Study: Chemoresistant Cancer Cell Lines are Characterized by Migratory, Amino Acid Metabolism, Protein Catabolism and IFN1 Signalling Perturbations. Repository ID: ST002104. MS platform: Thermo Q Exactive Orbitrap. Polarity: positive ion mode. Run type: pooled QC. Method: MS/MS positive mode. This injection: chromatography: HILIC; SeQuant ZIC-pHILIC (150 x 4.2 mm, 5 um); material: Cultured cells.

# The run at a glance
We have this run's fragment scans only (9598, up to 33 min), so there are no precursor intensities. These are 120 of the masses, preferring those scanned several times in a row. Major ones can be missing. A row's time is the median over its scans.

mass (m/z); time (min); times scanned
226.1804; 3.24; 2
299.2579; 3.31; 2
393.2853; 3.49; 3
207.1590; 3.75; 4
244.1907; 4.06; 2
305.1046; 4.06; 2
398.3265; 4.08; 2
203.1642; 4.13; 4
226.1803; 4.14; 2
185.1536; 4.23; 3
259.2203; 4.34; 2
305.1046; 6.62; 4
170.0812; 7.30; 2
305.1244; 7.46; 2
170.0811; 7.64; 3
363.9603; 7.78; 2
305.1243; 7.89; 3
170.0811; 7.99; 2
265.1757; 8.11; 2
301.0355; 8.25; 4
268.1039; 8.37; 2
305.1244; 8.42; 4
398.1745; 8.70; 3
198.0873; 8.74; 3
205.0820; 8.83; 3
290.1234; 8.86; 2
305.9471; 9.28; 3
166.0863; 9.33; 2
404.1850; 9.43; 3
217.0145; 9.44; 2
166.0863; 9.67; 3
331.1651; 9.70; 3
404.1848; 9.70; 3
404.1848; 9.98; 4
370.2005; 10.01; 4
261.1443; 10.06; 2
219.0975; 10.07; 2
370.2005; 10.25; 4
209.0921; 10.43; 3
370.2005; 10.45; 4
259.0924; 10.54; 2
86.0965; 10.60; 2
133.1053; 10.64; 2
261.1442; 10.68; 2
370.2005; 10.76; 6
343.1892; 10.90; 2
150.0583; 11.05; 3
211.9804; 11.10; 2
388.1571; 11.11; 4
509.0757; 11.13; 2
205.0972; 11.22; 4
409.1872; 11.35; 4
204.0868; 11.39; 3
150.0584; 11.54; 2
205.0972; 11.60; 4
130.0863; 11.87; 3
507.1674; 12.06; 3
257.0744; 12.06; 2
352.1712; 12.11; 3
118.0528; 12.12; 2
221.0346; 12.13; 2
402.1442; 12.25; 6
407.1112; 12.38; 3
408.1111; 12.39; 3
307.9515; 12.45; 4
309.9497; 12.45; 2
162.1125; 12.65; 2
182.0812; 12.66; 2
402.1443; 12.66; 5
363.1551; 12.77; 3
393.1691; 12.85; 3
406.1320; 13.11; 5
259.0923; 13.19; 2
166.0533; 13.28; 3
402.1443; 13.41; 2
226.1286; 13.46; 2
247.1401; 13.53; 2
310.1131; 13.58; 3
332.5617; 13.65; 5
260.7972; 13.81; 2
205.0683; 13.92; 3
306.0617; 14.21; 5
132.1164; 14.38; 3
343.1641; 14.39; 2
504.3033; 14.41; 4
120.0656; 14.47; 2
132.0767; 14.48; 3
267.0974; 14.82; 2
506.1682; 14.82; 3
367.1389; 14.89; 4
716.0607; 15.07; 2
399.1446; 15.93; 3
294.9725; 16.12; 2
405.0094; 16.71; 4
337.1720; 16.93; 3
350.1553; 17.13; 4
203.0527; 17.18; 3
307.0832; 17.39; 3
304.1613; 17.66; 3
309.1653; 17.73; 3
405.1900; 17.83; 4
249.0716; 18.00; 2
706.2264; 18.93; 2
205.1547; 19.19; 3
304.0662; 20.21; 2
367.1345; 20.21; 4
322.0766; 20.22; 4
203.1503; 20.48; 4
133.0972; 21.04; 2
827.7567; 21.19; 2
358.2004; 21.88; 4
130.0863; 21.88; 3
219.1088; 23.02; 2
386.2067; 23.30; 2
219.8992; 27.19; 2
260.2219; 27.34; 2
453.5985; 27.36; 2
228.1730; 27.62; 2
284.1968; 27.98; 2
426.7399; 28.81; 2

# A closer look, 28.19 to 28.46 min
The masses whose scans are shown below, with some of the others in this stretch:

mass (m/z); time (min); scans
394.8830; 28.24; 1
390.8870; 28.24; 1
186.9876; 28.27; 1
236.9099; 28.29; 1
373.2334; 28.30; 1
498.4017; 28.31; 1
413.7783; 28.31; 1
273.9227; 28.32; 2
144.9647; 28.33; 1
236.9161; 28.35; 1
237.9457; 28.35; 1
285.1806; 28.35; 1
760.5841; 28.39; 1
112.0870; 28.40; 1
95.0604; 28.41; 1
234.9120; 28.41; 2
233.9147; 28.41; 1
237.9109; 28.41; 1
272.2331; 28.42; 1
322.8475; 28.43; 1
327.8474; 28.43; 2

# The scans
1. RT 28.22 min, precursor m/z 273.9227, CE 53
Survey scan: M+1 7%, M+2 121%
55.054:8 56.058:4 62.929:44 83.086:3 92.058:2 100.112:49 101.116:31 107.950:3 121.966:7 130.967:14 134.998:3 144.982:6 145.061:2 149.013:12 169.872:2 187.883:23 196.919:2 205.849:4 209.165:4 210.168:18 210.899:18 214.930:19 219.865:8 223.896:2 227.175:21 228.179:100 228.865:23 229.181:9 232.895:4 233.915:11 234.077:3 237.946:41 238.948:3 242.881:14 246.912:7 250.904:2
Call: Likely inorganic or metal-containing ion. Confidence 0.80.

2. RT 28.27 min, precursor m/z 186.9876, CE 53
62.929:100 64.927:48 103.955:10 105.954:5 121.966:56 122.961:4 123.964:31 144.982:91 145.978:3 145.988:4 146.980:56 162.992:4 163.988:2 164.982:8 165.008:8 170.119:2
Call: Likely inorganic or metal-containing ion. Confidence 0.80.

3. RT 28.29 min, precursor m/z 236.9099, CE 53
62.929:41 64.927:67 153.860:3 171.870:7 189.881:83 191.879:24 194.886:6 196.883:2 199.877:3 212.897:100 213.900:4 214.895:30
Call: Likely inorganic or metal-containing ion. Confidence 0.80. The spectrum may be mixed.

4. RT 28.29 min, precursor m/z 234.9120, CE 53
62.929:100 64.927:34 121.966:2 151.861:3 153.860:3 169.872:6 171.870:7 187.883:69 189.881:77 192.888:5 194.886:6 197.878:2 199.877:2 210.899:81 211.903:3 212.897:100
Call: Likely inorganic or metal-containing ion. Confidence 0.80. The spectrum may be mixed.

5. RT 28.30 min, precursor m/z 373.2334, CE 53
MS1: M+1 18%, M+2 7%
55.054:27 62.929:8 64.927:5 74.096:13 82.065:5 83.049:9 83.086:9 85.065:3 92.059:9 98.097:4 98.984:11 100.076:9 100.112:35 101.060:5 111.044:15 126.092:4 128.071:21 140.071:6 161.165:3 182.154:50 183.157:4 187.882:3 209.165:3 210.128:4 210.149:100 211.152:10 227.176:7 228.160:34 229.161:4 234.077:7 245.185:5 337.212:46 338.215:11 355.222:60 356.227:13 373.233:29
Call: Likely O=C(O)CCCCC(=O)NCCCCCCNC(=O)CCCCC(=O)O (C18H32N2O6, [M+H]+). Confidence 0.75.
Annotated peaks:
- 55.054 = C4H7+
- 74.096 = C4H12N+
- 82.065 = C5H8N+
- 83.049 = C5H7O+
- 83.086 = C6H11+
- 100.076 = C5H10NO+
- 100.112 = C6H14N+
- 101.060 = C5H9O2+ (*CCCCC(=O)O)
- 111.044 = C6H7O2+
- 128.071 = C6H10NO2+
- 140.071 = C7H10NO2+
- 182.154 = C11H20NO+
- 210.149 = C12H20NO2+
- 227.176 = C12H23N2O2+
- 228.160 = C12H22NO3+ (*CCCCCCNC(=O)CCCCC(=O)O)
- 337.212 = C18H29N2O4+ (loss of 2 H2O)
- 373.233 = precursor
Possible structures for C18H32N2O6 [M+H]+ (probability):
- O=C(O)CCCCC(=O)NCCCCCCNC(=O)CCCCC(=O)O: 0.75
- something else: 0.25

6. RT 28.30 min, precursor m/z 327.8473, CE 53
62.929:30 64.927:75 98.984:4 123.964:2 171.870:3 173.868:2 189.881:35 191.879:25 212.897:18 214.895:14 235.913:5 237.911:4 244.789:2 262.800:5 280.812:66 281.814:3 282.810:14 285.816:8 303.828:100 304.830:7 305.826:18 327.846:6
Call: Likely inorganic or metal-containing ion. Confidence 0.80.

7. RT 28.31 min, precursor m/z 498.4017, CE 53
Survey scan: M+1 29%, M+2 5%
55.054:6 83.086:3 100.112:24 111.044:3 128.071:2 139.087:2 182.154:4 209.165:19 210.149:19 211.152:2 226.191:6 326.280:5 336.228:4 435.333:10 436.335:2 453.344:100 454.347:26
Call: Mass differences fit C2H7N to 453.344. Fragments with one fitting formula: 100.112 C6H14N+, 55.054 C4H7+.

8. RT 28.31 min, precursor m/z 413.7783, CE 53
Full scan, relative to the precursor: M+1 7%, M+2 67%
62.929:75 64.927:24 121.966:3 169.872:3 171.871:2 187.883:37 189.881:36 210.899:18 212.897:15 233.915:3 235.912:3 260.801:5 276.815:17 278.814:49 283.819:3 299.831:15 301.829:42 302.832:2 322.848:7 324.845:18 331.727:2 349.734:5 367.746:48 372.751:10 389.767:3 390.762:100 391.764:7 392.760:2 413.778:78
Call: Likely inorganic or metal-containing ion. Confidence 0.80.

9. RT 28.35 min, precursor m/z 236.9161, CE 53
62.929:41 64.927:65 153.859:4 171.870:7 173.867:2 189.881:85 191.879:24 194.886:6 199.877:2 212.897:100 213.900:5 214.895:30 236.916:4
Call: Likely inorganic or metal-containing ion. Confidence 0.80.

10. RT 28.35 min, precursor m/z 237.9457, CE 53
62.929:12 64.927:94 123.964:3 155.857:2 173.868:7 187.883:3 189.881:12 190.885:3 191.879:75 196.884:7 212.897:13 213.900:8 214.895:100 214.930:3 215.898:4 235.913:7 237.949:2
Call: Likely inorganic or metal-containing ion. Confidence 0.80. The spectrum may be mixed.

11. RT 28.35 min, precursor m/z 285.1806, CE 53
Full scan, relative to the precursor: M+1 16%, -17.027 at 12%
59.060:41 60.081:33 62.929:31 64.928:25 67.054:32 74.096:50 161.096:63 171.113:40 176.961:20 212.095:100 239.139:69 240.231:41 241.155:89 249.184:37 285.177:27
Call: Mass differences fit C2H6O to 239.139. Fragments with one fitting formula: 171.113 C8H15N2O2+, 74.096 C4H12N+, 67.054 C5H7+, 60.081 C3H10N+, 59.060 C2H7N2+.

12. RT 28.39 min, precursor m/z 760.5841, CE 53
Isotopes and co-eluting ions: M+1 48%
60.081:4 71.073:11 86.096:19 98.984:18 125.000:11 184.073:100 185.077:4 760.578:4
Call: phosphatidylcholine; PC 34:1; C42H82NO8P; [M+H]+.
Annotated peaks:
- 86.096 = C5H12N+
- 98.984 = H4O4P+
- 125.000 = C2H6O4P+
- 184.073 = C5H15NO4P+
- 760.578 = precursor

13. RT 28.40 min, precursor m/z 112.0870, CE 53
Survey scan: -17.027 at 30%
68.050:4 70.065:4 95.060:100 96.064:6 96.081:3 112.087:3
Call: The ion is C5H10N3+. Confidence 1.00.
Annotated peaks:
- 68.050 = C4H6N+ (loss of CH4N2)
- 70.065 = C4H8N+ (loss of CH2N2)
- 95.060 = C5H7N2+ (loss of NH3)
- 112.087 = precursor

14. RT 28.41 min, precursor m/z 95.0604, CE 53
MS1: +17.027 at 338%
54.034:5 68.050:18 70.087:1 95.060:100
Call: Ion C5H7N2+, likely [M+H]+ of C5H6N2; structure open. Confidence 0.98.
Annotated peaks:
- 54.034 = C3H4N+ (loss of C2H3N)
- 68.050 = C4H6N+ (loss of HCN)
- 95.060 = precursor
Possible structures for C5H6N2 [M+H]+ (probability):
- 2-methylpyrazine, Cc1cnccn1: 0.39
- 1-Vinylimidazole, C=Cn1ccnc1: 0.10
- 1-methyl-2H-azete-3-carbonitrile, CN1C=C(C#N)C1: 0.06
- something else: 0.45

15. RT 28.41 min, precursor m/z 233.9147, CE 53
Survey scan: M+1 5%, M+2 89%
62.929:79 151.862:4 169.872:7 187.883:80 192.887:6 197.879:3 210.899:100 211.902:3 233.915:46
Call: Likely inorganic or metal-containing ion. Confidence 0.80.

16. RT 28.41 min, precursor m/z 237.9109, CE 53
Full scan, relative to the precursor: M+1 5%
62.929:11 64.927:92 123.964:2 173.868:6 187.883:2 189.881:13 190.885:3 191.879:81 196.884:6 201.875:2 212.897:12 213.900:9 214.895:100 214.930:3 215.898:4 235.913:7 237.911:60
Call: Likely inorganic or metal-containing ion. Confidence 0.80.

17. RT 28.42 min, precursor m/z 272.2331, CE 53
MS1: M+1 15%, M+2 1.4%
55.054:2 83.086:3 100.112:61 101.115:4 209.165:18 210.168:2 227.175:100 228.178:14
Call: Level 4: C14H29N3O2 | [M+H]+.
Annotated peaks:
- 100.112 = C6H14N+
- 209.165 = C12H21N2O+
- 227.175 = C12H23N2O2+ (loss of C2H7N)

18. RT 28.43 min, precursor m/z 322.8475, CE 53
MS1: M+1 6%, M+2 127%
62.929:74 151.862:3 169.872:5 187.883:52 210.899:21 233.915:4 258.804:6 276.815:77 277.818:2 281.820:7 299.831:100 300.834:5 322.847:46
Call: Likely inorganic or metal-containing ion. Confidence 0.80.

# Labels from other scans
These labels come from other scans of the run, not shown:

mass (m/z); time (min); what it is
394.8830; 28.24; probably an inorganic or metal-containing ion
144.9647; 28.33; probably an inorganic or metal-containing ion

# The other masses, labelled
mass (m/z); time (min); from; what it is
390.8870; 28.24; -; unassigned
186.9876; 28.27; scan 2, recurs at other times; probably an inorganic or metal-containing ion (perhaps background, or a peak's tail)
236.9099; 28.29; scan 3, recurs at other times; probably an inorganic or metal-containing ion (perhaps background, or a peak's tail)
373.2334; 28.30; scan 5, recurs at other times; likely O=C(O)CCCCC(=O)NCCCCCCNC(=O)CCCCC(=O)O, C18H32N2O6 [M+H]+, usually a lab contaminant (perhaps background, or a peak's tail)
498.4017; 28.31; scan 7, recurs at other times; unassigned (perhaps background, or a peak's tail)
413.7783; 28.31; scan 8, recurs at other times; probably an inorganic or metal-containing ion (perhaps background, or a peak's tail)
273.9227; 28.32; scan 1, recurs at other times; probably an inorganic or metal-containing ion (perhaps background, or a peak's tail)
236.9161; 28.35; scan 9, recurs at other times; probably an inorganic or metal-containing ion (perhaps background, or a peak's tail)
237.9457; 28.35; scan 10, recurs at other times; probably an inorganic or metal-containing ion (perhaps background, or a peak's tail)
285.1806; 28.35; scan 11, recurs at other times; unassigned (perhaps background, or a peak's tail)
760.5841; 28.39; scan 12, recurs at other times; PC 34:1, C42H82NO8P [M+H]+ (perhaps background, or a peak's tail)
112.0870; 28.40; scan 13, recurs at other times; C5H10N3+ (perhaps background, or a peak's tail)
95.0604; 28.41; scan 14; probably C5H6N2 [M+H]+
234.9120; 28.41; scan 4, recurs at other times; probably an inorganic or metal-containing ion (perhaps background, or a peak's tail)
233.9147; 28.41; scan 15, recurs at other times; probably an inorganic or metal-containing ion (perhaps background, or a peak's tail)
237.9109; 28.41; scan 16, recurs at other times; probably an inorganic or metal-containing ion (perhaps background, or a peak's tail)
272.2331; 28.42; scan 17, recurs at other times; probably C14H29N3O2 [M+H]+ (perhaps background, or a peak's tail)
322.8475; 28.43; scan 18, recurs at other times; probably an inorganic or metal-containing ion (perhaps background, or a peak's tail)
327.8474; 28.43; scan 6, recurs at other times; probably an inorganic or metal-containing ion (perhaps background, or a peak's tail)